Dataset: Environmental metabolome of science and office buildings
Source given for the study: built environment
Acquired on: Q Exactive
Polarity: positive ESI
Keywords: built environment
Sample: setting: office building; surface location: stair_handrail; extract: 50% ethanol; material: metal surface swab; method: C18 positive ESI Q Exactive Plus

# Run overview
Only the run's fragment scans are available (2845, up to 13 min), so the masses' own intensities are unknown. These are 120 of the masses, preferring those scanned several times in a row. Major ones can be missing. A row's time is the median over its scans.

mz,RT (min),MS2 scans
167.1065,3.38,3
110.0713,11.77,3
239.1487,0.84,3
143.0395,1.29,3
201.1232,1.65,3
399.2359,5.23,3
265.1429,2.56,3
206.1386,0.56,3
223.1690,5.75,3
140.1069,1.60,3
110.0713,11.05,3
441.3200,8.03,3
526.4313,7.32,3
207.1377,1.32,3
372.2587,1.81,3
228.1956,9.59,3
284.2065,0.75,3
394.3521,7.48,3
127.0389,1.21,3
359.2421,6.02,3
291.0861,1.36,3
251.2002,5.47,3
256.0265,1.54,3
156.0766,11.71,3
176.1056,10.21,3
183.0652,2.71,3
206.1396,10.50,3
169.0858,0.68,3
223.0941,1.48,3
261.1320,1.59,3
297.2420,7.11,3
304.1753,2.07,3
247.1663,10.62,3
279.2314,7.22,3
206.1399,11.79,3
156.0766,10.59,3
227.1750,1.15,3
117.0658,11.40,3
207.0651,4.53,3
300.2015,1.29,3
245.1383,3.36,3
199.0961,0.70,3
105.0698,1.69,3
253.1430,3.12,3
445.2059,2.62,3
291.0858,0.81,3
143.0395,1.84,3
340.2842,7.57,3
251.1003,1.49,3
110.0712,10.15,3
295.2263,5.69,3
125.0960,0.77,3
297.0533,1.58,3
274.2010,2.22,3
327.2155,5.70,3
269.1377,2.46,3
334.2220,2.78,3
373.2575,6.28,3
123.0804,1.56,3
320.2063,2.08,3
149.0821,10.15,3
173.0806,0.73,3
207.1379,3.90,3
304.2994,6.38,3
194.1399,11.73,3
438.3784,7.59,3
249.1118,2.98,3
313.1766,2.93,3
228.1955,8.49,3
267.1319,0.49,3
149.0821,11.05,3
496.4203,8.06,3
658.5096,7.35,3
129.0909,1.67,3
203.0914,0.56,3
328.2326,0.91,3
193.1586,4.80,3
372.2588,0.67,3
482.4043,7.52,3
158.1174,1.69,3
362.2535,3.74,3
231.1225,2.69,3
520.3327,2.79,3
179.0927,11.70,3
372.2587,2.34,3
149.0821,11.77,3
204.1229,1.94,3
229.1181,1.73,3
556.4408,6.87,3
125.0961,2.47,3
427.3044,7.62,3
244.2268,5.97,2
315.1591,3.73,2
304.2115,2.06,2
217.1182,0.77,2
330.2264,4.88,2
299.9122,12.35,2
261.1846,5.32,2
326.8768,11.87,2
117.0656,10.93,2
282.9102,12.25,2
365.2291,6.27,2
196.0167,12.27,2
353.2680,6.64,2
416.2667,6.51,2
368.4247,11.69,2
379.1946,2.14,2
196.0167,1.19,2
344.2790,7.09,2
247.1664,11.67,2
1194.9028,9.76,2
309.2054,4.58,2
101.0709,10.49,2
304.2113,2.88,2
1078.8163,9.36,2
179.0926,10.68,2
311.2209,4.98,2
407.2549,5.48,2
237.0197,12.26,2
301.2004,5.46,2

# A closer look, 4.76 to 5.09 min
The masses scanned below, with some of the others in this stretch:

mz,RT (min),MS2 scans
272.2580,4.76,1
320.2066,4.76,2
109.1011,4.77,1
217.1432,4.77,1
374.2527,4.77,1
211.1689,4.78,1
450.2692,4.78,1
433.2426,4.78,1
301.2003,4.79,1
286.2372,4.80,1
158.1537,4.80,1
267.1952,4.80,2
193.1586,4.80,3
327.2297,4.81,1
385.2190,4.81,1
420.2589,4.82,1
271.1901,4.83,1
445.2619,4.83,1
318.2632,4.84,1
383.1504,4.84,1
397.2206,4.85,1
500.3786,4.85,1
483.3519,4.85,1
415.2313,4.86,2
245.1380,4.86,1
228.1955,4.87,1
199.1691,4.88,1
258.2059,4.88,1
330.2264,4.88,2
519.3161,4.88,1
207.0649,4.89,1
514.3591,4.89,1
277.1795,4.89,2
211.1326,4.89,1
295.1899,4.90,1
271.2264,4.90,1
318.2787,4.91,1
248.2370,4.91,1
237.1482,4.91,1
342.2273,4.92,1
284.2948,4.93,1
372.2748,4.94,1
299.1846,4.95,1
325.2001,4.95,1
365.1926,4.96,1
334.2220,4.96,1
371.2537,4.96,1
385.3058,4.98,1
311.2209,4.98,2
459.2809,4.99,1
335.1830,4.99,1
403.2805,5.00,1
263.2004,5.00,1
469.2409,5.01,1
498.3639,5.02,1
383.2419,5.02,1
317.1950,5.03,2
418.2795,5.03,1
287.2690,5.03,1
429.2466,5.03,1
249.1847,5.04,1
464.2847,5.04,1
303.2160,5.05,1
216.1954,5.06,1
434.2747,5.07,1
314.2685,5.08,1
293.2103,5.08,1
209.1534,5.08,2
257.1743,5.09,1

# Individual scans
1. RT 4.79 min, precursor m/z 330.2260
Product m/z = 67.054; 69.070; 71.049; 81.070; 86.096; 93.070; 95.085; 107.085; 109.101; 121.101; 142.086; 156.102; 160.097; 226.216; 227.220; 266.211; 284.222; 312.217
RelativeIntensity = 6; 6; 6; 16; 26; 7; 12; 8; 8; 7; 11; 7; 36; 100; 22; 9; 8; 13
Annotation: Ion C17H32NO5+, likely [M+H]+ of C17H31NO5; structure open.
Peaks:
67.054 C5H7+
69.070 C5H9+
71.049 C4H7O+
81.070 C6H9+
86.096 C5H12N+
93.070 C7H9+
95.085 C7H11+
107.085 C8H11+
109.101 C8H13+
121.101 C9H13+
142.086 C7H12NO2+
156.102 C8H14NO2+
160.097 C7H14NO3+
226.216 C14H28NO+
266.211 C16H28NO2+ loss of CH2O2 + H2O
284.222 C16H30NO3+ loss of CH2O2
312.217 C17H30NO4+ loss of H2O

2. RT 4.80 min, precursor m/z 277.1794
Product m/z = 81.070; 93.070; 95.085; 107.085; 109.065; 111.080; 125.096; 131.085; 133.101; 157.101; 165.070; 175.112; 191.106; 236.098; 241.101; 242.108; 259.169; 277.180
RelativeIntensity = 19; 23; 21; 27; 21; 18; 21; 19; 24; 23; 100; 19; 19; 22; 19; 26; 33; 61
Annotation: Composition C17H25O3+; not identified further.
Peaks:
81.070 C6H9+
93.070 C7H9+
95.085 C7H11+
107.085 C8H11+
109.065 C7H9O+
111.080 C7H11O+
125.096 C8H13O+
131.085 C10H11+
133.101 C10H13+
157.101 C12H13+
175.112 C12H15O+
191.106 C12H15O2+ loss of C5H10O
259.169 C17H23O2+ loss of H2O
277.180 C17H25O3+ precursor

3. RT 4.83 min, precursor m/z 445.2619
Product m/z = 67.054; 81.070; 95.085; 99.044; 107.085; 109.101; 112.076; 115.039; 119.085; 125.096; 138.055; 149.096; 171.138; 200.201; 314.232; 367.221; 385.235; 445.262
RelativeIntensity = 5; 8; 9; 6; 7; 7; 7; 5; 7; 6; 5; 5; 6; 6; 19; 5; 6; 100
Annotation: Low-mass fragments fit 171.138 C10H19O2+, 149.096 C10H13O+, 138.055 C7H8NO2+, 125.096 C8H13O+, 119.085 C9H11+, 115.039 C5H7O3+, 112.076 C6H10NO+, 109.101 C8H13+, 107.085 C8H11+, 99.044 C5H7O2+, 95.085 C7H11+, 81.070 C6H9+, 67.054 C5H7+.

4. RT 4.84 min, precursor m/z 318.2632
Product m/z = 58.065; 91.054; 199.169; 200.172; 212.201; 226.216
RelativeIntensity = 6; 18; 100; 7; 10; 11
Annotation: Ion formula probably C17H36NO4+. This ion alone may not settle the call.
Peaks:
58.065 C3H8N+
91.054 C7H7+
199.169 C12H23O2+
212.201 C13H26NO+
226.216 C14H28NO+ loss of C3H8O3

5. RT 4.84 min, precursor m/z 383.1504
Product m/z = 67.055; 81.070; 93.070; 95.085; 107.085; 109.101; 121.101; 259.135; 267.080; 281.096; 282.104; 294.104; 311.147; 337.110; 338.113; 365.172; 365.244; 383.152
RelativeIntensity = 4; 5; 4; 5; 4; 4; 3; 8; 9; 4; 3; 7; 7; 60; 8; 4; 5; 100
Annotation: Ion C22H24ClN2O2+, likely [M+H]+ of C22H23ClN2O2; structure open. Class: Benzazepines.
Peaks:
67.055 C5H7+
81.070 C6H9+
93.070 C7H9+
95.085 C7H11+
107.085 C8H11+
109.101 C8H13+
121.101 C9H13+
259.135 C19H17N+•
267.080 C17H14ClN+•
282.104 C18H17ClN+
294.104 C19H17ClN+ loss of C3H7NO2
337.110 C20H18ClN2O+ loss of C2H6O
383.152 C22H24ClN2O2+ precursor

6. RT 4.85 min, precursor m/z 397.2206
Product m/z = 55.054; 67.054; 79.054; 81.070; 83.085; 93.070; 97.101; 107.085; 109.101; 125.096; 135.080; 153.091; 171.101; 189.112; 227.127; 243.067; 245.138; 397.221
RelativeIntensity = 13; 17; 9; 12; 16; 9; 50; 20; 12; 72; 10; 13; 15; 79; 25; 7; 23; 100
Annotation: Formula candidates: C21H33O7+ 0.78. Under C21H33O7+: assigned ions: 245.138 C12H21O5+, 227.127 C12H19O4+, 189.112 C9H17O4+, 171.101 C9H15O3+, 153.091 C9H13O2+, 135.080 C9H11O+, 125.096 C8H13O+, 109.101 C8H13+, 107.085 C8H11+, 97.101 C7H13+, 93.070 C7H9+, 83.085 C6H11+, 81.070 C6H9+, 79.054 C6H7+, 67.054 C5H7+, 55.054 C4H7+.

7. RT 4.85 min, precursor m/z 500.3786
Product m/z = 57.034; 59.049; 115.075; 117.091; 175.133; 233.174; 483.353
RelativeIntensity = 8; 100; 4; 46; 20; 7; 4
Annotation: Likely PPG (8), CC(O)COC(C)COC(C)COC(C)COC(C)COC(C)COC(C)COC(C)CO (C24H50O9, [M+NH4]+). Class: Organooxygen compounds.
Ranked candidates for C24H50O9 [M+NH4]+:
72% PPG (8), CC(O)COC(C)COC(C)COC(C)COC(C)COC(C)COC(C)COC(C)CO
6% CC(O)COC(C)COC(C)COC(C)COCC(C)OCC(C)OCC(C)OCC(C)O
22% none of these
Peaks:
57.034 C3H5O+
59.049 C3H7O+
115.075 C6H11O2+
117.091 C6H13O2+
175.133 C9H19O3+
233.174 C12H25O4+
483.353 C24H51O9+ loss of NH3

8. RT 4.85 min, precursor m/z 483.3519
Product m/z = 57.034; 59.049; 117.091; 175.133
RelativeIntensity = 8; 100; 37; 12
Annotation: Elutes with scan 7, and together they fit one molecule, C24H50O9, as [M+NH4]+ there and [M+H]+ here. Putatively PPG (8) (C24H50O9, [M+H]+): CC(O)COC(C)COC(C)COC(C)COC(C)COC(C)COC(C)COC(C)CO. Class: Organic oxygen compounds > Organooxygen compounds.
Peaks:
57.034 C3H5O+
59.049 C3H7O+
117.091 C6H13O2+
175.133 C9H19O3+

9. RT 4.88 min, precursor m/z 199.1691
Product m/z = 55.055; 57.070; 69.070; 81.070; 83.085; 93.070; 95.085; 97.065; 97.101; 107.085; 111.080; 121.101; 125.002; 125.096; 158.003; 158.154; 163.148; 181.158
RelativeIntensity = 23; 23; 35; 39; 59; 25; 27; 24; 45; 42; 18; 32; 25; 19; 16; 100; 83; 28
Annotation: Putatively 5-Dodecanolide (C12H22O2, [M+H]+): CCCCCCCC1CCCC(=O)O1.
Peaks:
55.055 C4H7+
57.070 C4H9+
69.070 C5H9+
81.070 C6H9+
83.085 C6H11+
93.070 C7H9+
95.085 C7H11+
97.065 C6H9O+
97.101 C7H13+
107.085 C8H11+
111.080 C7H11O+ loss of C5H12O
121.101 C9H13+
125.096 C8H13O+ loss of C4H10O
163.148 C12H19+ loss of 2 H2O
181.158 C12H21O+ loss of H2O

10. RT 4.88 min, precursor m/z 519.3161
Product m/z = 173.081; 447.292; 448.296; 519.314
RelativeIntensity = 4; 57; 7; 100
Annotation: Ion C24H48NaO10+, likely [M+Na]+ of C24H48O10; structure open. Class: Carboxylic acids and derivatives.
Ranked candidates for C24H48O10 [M+Na]+:
22% CC(O)COC(C)COC(C)COC(C)COC(C)COC(C)COC(C)COCCC(=O)O
4% CC(O)COC(C)COC(C)COC(C)COC(C)COC(C)COC(C)COC(C)C(=O)O (in silico)
3% CCCCCCCOCCOCCOCCOCCOCCOCCOCCOCCC(=O)O
3% CC(CO)OCC(C)OCC(C)OCC(C)OCC(C)OCC(C)OCC(C)OCCC(=O)O (in silico)
68% none of these
Peaks:
173.081 C8H13O4+
447.292 C21H44NaO8+ loss of C3H4O2
519.314 C24H48NaO10+ precursor

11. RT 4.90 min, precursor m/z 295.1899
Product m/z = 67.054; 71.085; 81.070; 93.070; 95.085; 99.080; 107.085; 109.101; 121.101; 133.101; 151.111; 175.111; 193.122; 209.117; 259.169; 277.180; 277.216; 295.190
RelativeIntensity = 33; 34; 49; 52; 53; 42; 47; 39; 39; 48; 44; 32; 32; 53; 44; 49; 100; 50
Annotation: Composition C17H27O4+; not identified further.
Peaks:
67.054 C5H7+
71.085 C5H11+
81.070 C6H9+
93.070 C7H9+
95.085 C7H11+
99.080 C6H11O+
107.085 C8H11+
109.101 C8H13+
121.101 C9H13+
133.101 C10H13+
151.111 C10H15O+
175.111 C12H15O+
193.122 C12H17O2+
209.117 C12H17O3+ loss of C5H10O
259.169 C17H23O2+ loss of 2 H2O
277.180 C17H25O3+ loss of H2O
295.190 C17H27O4+ precursor

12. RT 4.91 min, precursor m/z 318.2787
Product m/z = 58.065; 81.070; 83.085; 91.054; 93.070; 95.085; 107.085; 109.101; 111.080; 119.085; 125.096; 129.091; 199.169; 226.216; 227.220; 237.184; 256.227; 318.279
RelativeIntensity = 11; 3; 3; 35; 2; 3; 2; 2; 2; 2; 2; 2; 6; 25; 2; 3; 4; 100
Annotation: Ion C21H36NO+, likely [M]+ of C21H36NO; structure open. Class: Benzene and substituted derivatives.
Ranked candidates for C21H36NO [M]+:
23% CC(=O)CCCCCCCCCC[N+](C)(C)Cc1ccccc1 (in silico)
77% none of these
Peaks:
58.065 C3H8N+
81.070 C6H9+
83.085 C6H11+
91.054 C7H7+
93.070 C7H9+
95.085 C7H11+
107.085 C8H11+
109.101 C8H13+
111.080 C7H11O+
119.085 C9H11+
125.096 C8H13O+
226.216 C14H28NO+ loss of C7H8
318.279 C21H36NO+ precursor

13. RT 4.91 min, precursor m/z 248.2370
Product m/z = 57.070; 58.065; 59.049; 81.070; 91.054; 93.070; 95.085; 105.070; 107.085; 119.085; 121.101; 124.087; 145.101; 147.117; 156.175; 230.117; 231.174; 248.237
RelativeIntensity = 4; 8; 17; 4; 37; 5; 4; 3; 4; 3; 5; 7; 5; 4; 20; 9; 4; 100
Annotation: Likely Benzyl-dimethyl-octylammonium, CCCCCCCC[N+](C)(C)Cc1ccccc1 (C17H30N, [M]+).
Ranked candidates for C17H30N [M]+:
75% Benzyl-dimethyl-octylammonium, CCCCCCCC[N+](C)(C)Cc1ccccc1
25% none of these
Peaks:
57.070 C4H9+ from *CCCC
58.065 C3H8N+ dimethyliminium
81.070 C6H9+
91.054 C7H7+ benzyl/tropylium
93.070 C7H9+
95.085 C7H11+
105.070 C8H9+
107.085 C8H11+
119.085 C9H11+
121.101 C9H13+
147.117 C11H15+
156.175 C10H22N+ loss of C7H8
248.237 C17H30N+ precursor

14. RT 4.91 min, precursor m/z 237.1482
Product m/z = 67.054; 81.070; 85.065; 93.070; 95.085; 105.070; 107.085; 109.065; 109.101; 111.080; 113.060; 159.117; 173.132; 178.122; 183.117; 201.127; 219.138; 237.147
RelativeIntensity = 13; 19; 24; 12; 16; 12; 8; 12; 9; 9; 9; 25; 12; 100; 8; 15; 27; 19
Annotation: Composition C14H21O3+; not identified further.
Peaks:
67.054 C5H7+
81.070 C6H9+
85.065 C5H9O+
93.070 C7H9+
95.085 C7H11+
105.070 C8H9+
107.085 C8H11+
109.065 C7H9O+
109.101 C8H13+
111.080 C7H11O+
113.060 C6H9O2+
159.117 C12H15+ loss of C2H6O3
173.132 C13H17+ loss of CH2O2 + H2O
183.117 C14H15+ loss of 3 H2O
201.127 C14H17O+ loss of 2 H2O
219.138 C14H19O2+ loss of H2O
237.147 C14H21O3+ precursor

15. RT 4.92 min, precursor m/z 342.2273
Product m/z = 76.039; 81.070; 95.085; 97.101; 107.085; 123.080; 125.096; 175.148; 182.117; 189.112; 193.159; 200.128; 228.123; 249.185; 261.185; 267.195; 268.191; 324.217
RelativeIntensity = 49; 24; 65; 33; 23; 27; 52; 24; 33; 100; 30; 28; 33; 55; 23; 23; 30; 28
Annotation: A weak lead: FA 16:2;O2 amide of glycine, C18H31NO5, [M+H]+.
Peaks:
76.039 C2H6NO2+
81.070 C6H9+
95.085 C7H11+
97.101 C7H13+
107.085 C8H11+
123.080 C8H11O+
125.096 C8H13O+
175.148 C13H19+
182.117 C10H16NO2+
189.112 C9H17O4+
193.159 C13H21O+
200.128 C10H18NO3+
228.123 C11H18NO4+
249.185 C16H25O2+ loss of C2H7NO3
261.185 C17H25O2+
267.195 C16H27O3+ loss of C2H5NO2
268.191 C15H26NO3+ loss of C3H6O2
324.217 C18H30NO4+ loss of H2O

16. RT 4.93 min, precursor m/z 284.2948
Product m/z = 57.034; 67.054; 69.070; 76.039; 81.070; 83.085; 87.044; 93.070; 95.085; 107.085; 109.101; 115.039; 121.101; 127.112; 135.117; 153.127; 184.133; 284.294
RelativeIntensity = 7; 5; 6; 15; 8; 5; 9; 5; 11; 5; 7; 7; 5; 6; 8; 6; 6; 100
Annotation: Ion C18H38NO+, likely [M+H]+ of C18H37NO; structure open. A better scan would help confirm this.
Peaks:
57.034 C3H5O+
67.054 C5H7+
69.070 C5H9+
81.070 C6H9+
83.085 C6H11+
93.070 C7H9+
95.085 C7H11+
107.085 C8H11+
109.101 C8H13+
121.101 C9H13+
127.112 C8H15O+
135.117 C10H15+
153.127 C10H17O+
284.294 C18H38NO+ precursor

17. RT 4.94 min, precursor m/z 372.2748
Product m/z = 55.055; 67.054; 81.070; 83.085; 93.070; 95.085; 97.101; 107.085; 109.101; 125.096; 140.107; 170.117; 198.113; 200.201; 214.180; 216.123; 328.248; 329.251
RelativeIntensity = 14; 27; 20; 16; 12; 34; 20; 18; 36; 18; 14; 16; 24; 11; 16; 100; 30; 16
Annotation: Formula candidates: C20H38NO5+ 0.63. Under C20H38NO5+: peaks explained: 328.248 C18H34NO4+, 216.123 C10H18NO4+, 214.180 C12H24NO2+, 200.201 C12H26NO+, 198.113 C10H16NO3+, 170.117 C9H16NO2+, 125.096 C8H13O+, 109.101 C8H13+, 107.085 C8H11+, 97.101 C7H13+, 95.085 C7H11+, 93.070 C7H9+, 83.085 C6H11+, 81.070 C6H9+, 67.054 C5H7+, 55.055 C4H7+.

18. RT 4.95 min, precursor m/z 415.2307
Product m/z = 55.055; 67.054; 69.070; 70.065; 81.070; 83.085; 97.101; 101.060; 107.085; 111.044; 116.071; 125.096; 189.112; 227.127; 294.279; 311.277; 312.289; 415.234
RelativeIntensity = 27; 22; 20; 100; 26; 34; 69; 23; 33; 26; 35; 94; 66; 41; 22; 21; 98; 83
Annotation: Low-mass fragments fit 125.096 C8H13O+, 116.071 C5H10NO2+, 111.044 C6H7O2+, 107.085 C8H11+, 101.060 C5H9O2+, 97.101 C7H13+, 83.085 C6H11+, 81.070 C6H9+, 70.065 C4H8N+, 69.070 C5H9+, 67.054 C5H7+, 55.055 C4H7+. Often a marker: 70.065 (proline immonium); isomers are possible.

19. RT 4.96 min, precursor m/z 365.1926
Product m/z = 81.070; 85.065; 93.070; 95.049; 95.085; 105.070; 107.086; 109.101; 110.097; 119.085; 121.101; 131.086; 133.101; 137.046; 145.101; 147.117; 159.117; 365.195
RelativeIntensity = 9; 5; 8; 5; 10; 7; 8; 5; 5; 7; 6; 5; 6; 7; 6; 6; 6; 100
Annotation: Ion formula probably C20H29O6+.
Peaks:
81.070 C6H9+
85.065 C5H9O+
93.070 C7H9+
95.049 C6H7O+
95.085 C7H11+
105.070 C8H9+
107.086 C8H11+
109.101 C8H13+
119.085 C9H11+
121.101 C9H13+
131.086 C10H11+
133.101 C10H13+
145.101 C11H13+
147.117 C11H15+
159.117 C12H15+
365.195 C20H29O6+ precursor

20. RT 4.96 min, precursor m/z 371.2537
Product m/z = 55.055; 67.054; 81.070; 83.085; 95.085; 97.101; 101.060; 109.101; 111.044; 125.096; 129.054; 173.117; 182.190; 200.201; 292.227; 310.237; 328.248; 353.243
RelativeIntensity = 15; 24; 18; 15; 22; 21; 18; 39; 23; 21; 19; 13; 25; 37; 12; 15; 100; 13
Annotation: Ion formula probably C19H35N2O5+. This ion alone may not settle the call.
Peaks:
55.055 C4H7+
67.054 C5H7+
81.070 C6H9+
83.085 C6H11+
95.085 C7H11+
97.101 C7H13+
101.060 C5H9O2+
109.101 C8H13+
111.044 C6H7O2+
125.096 C8H13O+
129.054 C6H9O3+
173.117 C9H17O3+
182.190 C12H24N+
200.201 C12H26NO+
292.227 C18H30NO2+ loss of CH5NO3
310.237 C18H32NO3+ loss of CH3NO2
328.248 C18H34NO4+ loss of HNCO
353.243 C19H33N2O4+ loss of H2O

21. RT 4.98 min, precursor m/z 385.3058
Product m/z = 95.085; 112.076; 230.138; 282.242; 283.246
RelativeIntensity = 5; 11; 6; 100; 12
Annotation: Ion C21H41N2O4+, likely [M+H]+ of C21H40N2O4; structure open. Class: Carboxylic acids and derivatives.
Peaks:
95.085 C7H11+
112.076 C6H10NO+
230.138 C11H20NO4+
282.242 C17H32NO2+

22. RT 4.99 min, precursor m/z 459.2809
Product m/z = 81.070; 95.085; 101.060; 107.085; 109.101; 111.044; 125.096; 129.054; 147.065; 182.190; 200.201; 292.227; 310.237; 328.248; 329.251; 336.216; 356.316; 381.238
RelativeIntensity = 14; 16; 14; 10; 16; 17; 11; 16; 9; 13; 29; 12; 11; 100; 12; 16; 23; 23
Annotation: Low-mass fragments fit 147.065 C6H11O4+, 129.054 C6H9O3+, 125.096 C8H13O+, 111.044 C6H7O2+, 109.101 C8H13+, 107.085 C8H11+, 101.060 C5H9O2+, 95.085 C7H11+, 81.070 C6H9+. Formula candidates: C21H39N4O7+ 0.21.

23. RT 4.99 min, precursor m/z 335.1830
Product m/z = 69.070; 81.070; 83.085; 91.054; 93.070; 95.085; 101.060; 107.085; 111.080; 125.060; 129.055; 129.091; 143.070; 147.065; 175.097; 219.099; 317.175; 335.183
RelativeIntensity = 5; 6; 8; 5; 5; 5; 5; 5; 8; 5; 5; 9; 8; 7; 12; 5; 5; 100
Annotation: Low-mass fragments fit 147.065 C6H11O4+, 143.070 C7H11O3+, 129.091 C7H13O2+, 129.055 C6H9O3+, 125.060 C7H9O2+, 111.080 C7H11O+, 107.085 C8H11+, 101.060 C5H9O2+, 95.085 C7H11+, 93.070 C7H9+, 91.054 C7H7+, 83.085 C6H11+, 81.070 C6H9+, 69.070 C5H9+. Often a marker: 91.054 (benzyl or tropylium); isomers are possible.

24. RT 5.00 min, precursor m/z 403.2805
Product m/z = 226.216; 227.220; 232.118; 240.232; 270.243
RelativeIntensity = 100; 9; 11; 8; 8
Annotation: Ion formula probably C20H39N2O6+.
Ranked candidates for C20H38N2O6 [M+H]+:
28% CCCCCCCCCCCC(=O)N(CCO)CCN(CC(=O)O)CC(=O)O
10% CCCCCCCCCCCC(=O)NCCN(CCOCC(=O)O)CC(=O)O
62% none of these
Peaks:
226.216 C14H28NO+
232.118 C10H18NO5+
240.232 C15H30NO+
270.243 C16H32NO2+

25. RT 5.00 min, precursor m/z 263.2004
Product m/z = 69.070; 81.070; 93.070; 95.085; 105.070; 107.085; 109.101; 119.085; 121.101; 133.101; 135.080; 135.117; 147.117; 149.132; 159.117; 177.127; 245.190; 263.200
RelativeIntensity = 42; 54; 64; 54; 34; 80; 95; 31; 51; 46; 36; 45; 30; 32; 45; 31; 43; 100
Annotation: Composition C17H27O2+; not identified further.
Peaks:
69.070 C5H9+
81.070 C6H9+
93.070 C7H9+
95.085 C7H11+
105.070 C8H9+
107.085 C8H11+
109.101 C8H13+
119.085 C9H11+
121.101 C9H13+
133.101 C10H13+
135.080 C9H11O+
135.117 C10H15+
147.117 C11H15+
149.132 C11H17+
159.117 C12H15+
177.127 C12H17O+ loss of C5H10O
245.190 C17H25O+ loss of H2O
263.200 C17H27O2+ precursor

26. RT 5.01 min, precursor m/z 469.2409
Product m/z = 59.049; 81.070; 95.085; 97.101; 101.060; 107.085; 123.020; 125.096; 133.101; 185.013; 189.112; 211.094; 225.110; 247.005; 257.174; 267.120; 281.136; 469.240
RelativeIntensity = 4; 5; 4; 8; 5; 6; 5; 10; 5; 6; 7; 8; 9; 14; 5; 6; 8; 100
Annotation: Ion formula probably C22H38NaO9+.
Peaks:
59.049 C3H7O+
81.070 C6H9+
95.085 C7H11+
97.101 C7H13+
101.060 C5H9O2+
107.085 C8H11+
125.096 C8H13O+
133.101 C10H13+
189.112 C9H17O4+
211.094 C9H16NaO4+
225.110 C10H18NaO4+
247.005 C6H8NaO9+
257.174 C14H25O4+
267.120 C12H20NaO5+
281.136 C13H22NaO5+
469.240 C22H38NaO9+ precursor

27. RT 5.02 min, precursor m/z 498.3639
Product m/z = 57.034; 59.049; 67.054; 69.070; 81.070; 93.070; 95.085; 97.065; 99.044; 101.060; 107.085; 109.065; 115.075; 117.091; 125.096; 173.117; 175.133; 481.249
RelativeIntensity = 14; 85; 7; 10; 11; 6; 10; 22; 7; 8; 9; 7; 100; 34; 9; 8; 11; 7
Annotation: Ion C24H52NO9+, likely [M+NH4]+ of C24H48O9; structure open.
Peaks:
57.034 C3H5O+
59.049 C3H7O+
67.054 C5H7+
69.070 C5H9+
81.070 C6H9+
93.070 C7H9+
95.085 C7H11+
97.065 C6H9O+
99.044 C5H7O2+
101.060 C5H9O2+
107.085 C8H11+
109.065 C7H9O+
115.075 C6H11O2+
117.091 C6H13O2+
125.096 C8H13O+
173.117 C9H17O3+
175.133 C9H19O3+

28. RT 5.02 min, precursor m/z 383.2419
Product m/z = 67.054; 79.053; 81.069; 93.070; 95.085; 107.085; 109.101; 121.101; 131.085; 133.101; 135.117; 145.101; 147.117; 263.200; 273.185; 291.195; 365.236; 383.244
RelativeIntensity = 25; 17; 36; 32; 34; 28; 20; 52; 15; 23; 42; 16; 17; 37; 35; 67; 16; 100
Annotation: A weak lead: MG 18:3;O3, C21H36O7, [M+H-H2O]+.
Peaks:
67.054 C5H7+
79.053 C6H7+
81.069 C6H9+
93.070 C7H9+
95.085 C7H11+
107.085 C8H11+
109.101 C8H13+
121.101 C9H13+
131.085 C10H11+
133.101 C10H13+
135.117 C10H15+
145.101 C11H13+
147.117 C11H15+
263.200 C17H27O2+
273.185 C18H25O2+
291.195 C18H27O3+ loss of C3H8O3
383.244 C21H35O6+ precursor

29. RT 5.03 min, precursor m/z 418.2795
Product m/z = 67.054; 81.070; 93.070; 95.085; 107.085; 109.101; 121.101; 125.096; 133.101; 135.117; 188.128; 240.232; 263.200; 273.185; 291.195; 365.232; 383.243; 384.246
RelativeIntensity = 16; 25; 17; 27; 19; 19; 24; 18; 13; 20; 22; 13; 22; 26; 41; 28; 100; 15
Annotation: Elutes with scan 28, and together they fit one molecule, C21H36O7, as [M+H-H2O]+ there and [M+NH4]+ here. So this ion is probably C21H40NO7+.
Peaks:
67.054 C5H7+
81.070 C6H9+
93.070 C7H9+
95.085 C7H11+
107.085 C8H11+
109.101 C8H13+
121.101 C9H13+
125.096 C8H13O+
133.101 C10H13+
135.117 C10H15+
188.128 C9H18NO3+
240.232 C15H30NO+
273.185 C18H25O2+
291.195 C18H27O3+
365.232 C21H33O5+ loss of 2 H2O + NH3
383.243 C21H35O6+ loss of H2O + NH3

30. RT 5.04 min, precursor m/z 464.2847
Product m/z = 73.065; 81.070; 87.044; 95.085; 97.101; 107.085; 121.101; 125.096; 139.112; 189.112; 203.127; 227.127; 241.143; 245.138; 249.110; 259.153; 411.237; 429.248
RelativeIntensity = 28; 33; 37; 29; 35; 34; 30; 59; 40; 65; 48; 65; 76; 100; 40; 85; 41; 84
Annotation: Ion formula probably C22H42NO9+.
Peaks:
73.065 C4H9O+
81.070 C6H9+
87.044 C4H7O2+
95.085 C7H11+
97.101 C7H13+
107.085 C8H11+
121.101 C9H13+
125.096 C8H13O+
139.112 C9H15O+
189.112 C9H17O4+
203.127 C10H19O4+
227.127 C12H19O4+
241.143 C13H21O4+
245.138 C12H21O5+
259.153 C13H23O5+
411.237 C22H35O7+ loss of 2 H2O + NH3
429.248 C22H37O8+ loss of H2O + NH3

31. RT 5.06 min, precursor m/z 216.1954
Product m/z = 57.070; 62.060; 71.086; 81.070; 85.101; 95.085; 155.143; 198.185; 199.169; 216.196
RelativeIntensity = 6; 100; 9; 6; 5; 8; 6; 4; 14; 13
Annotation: [M+H]+ of C12H25NO2; best candidate, uncertain: NAE 10:0, CCCCCCCCCC(=O)NCCO. Class: Organonitrogen compounds.
Ranked candidates for C12H25NO2 [M+H]+:
67% NAE 10:0, CCCCCCCCCC(=O)NCCO
3% 1-(2-hydroxyethylamino)dec-1-en-2-ol, CCCCCCCCC(O)=CNCCO
30% none of these
Peaks:
57.070 C4H9+
62.060 C2H8NO+
71.086 C5H11+
81.070 C6H9+
85.101 C6H13+
95.085 C7H11+
155.143 C10H19O+ loss of C2H7NO
198.185 C12H24NO+ loss of H2O
199.169 C12H23O2+ loss of NH3
216.196 C12H26NO2+ precursor

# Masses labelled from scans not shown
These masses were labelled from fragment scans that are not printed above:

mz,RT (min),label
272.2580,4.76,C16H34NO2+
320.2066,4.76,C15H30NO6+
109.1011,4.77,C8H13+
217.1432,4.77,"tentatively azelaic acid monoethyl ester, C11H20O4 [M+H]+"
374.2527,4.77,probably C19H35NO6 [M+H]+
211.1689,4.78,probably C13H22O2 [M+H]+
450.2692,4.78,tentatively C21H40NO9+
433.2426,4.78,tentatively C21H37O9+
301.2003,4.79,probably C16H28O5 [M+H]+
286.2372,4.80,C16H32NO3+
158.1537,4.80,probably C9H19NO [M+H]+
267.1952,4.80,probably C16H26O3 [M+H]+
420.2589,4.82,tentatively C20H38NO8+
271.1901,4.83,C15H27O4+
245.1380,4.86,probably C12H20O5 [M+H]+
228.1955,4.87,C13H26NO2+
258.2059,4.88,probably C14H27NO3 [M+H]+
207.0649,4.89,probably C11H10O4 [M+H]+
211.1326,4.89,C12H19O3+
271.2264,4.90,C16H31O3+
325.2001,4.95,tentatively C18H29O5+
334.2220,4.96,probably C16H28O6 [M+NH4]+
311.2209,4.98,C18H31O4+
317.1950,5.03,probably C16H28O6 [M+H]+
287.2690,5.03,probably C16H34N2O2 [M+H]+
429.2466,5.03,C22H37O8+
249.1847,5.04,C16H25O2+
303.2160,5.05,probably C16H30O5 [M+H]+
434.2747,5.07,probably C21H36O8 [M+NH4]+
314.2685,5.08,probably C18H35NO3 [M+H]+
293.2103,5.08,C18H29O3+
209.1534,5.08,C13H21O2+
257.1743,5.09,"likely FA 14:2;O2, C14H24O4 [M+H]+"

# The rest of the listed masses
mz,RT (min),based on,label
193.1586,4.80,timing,probably [M+H-H2O]+ of the molecule that gives 211.1689 (C13H22O2)
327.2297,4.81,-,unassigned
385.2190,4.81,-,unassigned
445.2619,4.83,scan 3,unassigned
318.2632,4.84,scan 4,tentatively C17H36NO4+
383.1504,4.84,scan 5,probably C22H23ClN2O2 [M+H]+
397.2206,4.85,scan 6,unassigned
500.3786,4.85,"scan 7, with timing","probably [M+NH4]+ of the molecule that gives 483.3519 (putatively PPG (8)), usually a lab contaminant"
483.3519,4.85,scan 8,"putatively PPG (8), C24H50O9 [M+H]+, usually a lab contaminant"
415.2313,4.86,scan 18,unassigned
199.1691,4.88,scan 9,"putatively 5-Dodecanolide, C12H22O2 [M+H]+"
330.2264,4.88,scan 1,probably C17H31NO5 [M+H]+
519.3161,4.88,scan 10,probably C24H48O10 [M+Na]+
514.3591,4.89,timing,probably [M+NH4]+ of the molecule that gives 519.3161 (C24H48O10)
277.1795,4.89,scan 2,C17H25O3+
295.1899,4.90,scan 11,C17H27O4+
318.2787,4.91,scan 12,probably C21H36NO [M]+
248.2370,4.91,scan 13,"likely Benzyl-dimethyl-octylammonium, C17H30N [M]+, usually a lab contaminant"
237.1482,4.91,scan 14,C14H21O3+
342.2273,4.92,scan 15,"tentatively FA 16:2;O2 amide of glycine, C18H31NO5 [M+H]+"
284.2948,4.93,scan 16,probably C18H37NO [M+H]+
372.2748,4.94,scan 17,unassigned
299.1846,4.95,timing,probably [M+H-H2O]+ of the molecule that gives 317.1950 (C16H28O6)
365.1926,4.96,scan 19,tentatively C20H29O6+
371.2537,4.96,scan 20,tentatively C19H35N2O5+
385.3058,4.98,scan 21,probably C21H40N2O4 [M+H]+
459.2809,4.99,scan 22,unassigned
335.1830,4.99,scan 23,unassigned
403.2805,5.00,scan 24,tentatively C20H39N2O6+
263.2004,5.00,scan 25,C17H27O2+
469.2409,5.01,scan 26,tentatively C22H38NaO9+
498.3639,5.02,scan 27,probably C24H48O9 [M+NH4]+
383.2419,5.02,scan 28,"tentatively MG 18:3;O3, C21H36O7 [M+H-H2O]+"
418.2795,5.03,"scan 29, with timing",probably [M+NH4]+ of the molecule that gives 383.2419 (tentatively MG 18:3;O3)
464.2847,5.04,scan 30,tentatively C22H42NO9+
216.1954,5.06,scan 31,"tentatively NAE 10:0, C12H25NO2 [M+H]+"

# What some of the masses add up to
- At 4.78 min, 2 masses probably come from one molecule, C13H22O2: 211.1689 [M+H]+ and 193.1586 [M+H-H2O]+.
- At 4.85 min, 2 masses probably come from one molecule, putatively PPG (8) (C24H50O9), usually a lab contaminant: 483.3519 [M+H]+ and 500.3786 [M+NH4]+.
- At 4.88 min, 2 masses probably come from one molecule, C24H48O10: 519.3161 [M+Na]+ and 514.3591 [M+NH4]+.
- At 5.02 min, 2 masses probably come from one molecule, tentatively MG 18:3;O3 (C21H36O7): 383.2419 [M+H-H2O]+ and 418.2795 [M+NH4]+.
- At 5.03 min, 2 masses probably come from one molecule, C16H28O6: 317.1950 [M+H]+ and 299.1846 [M+H-H2O]+.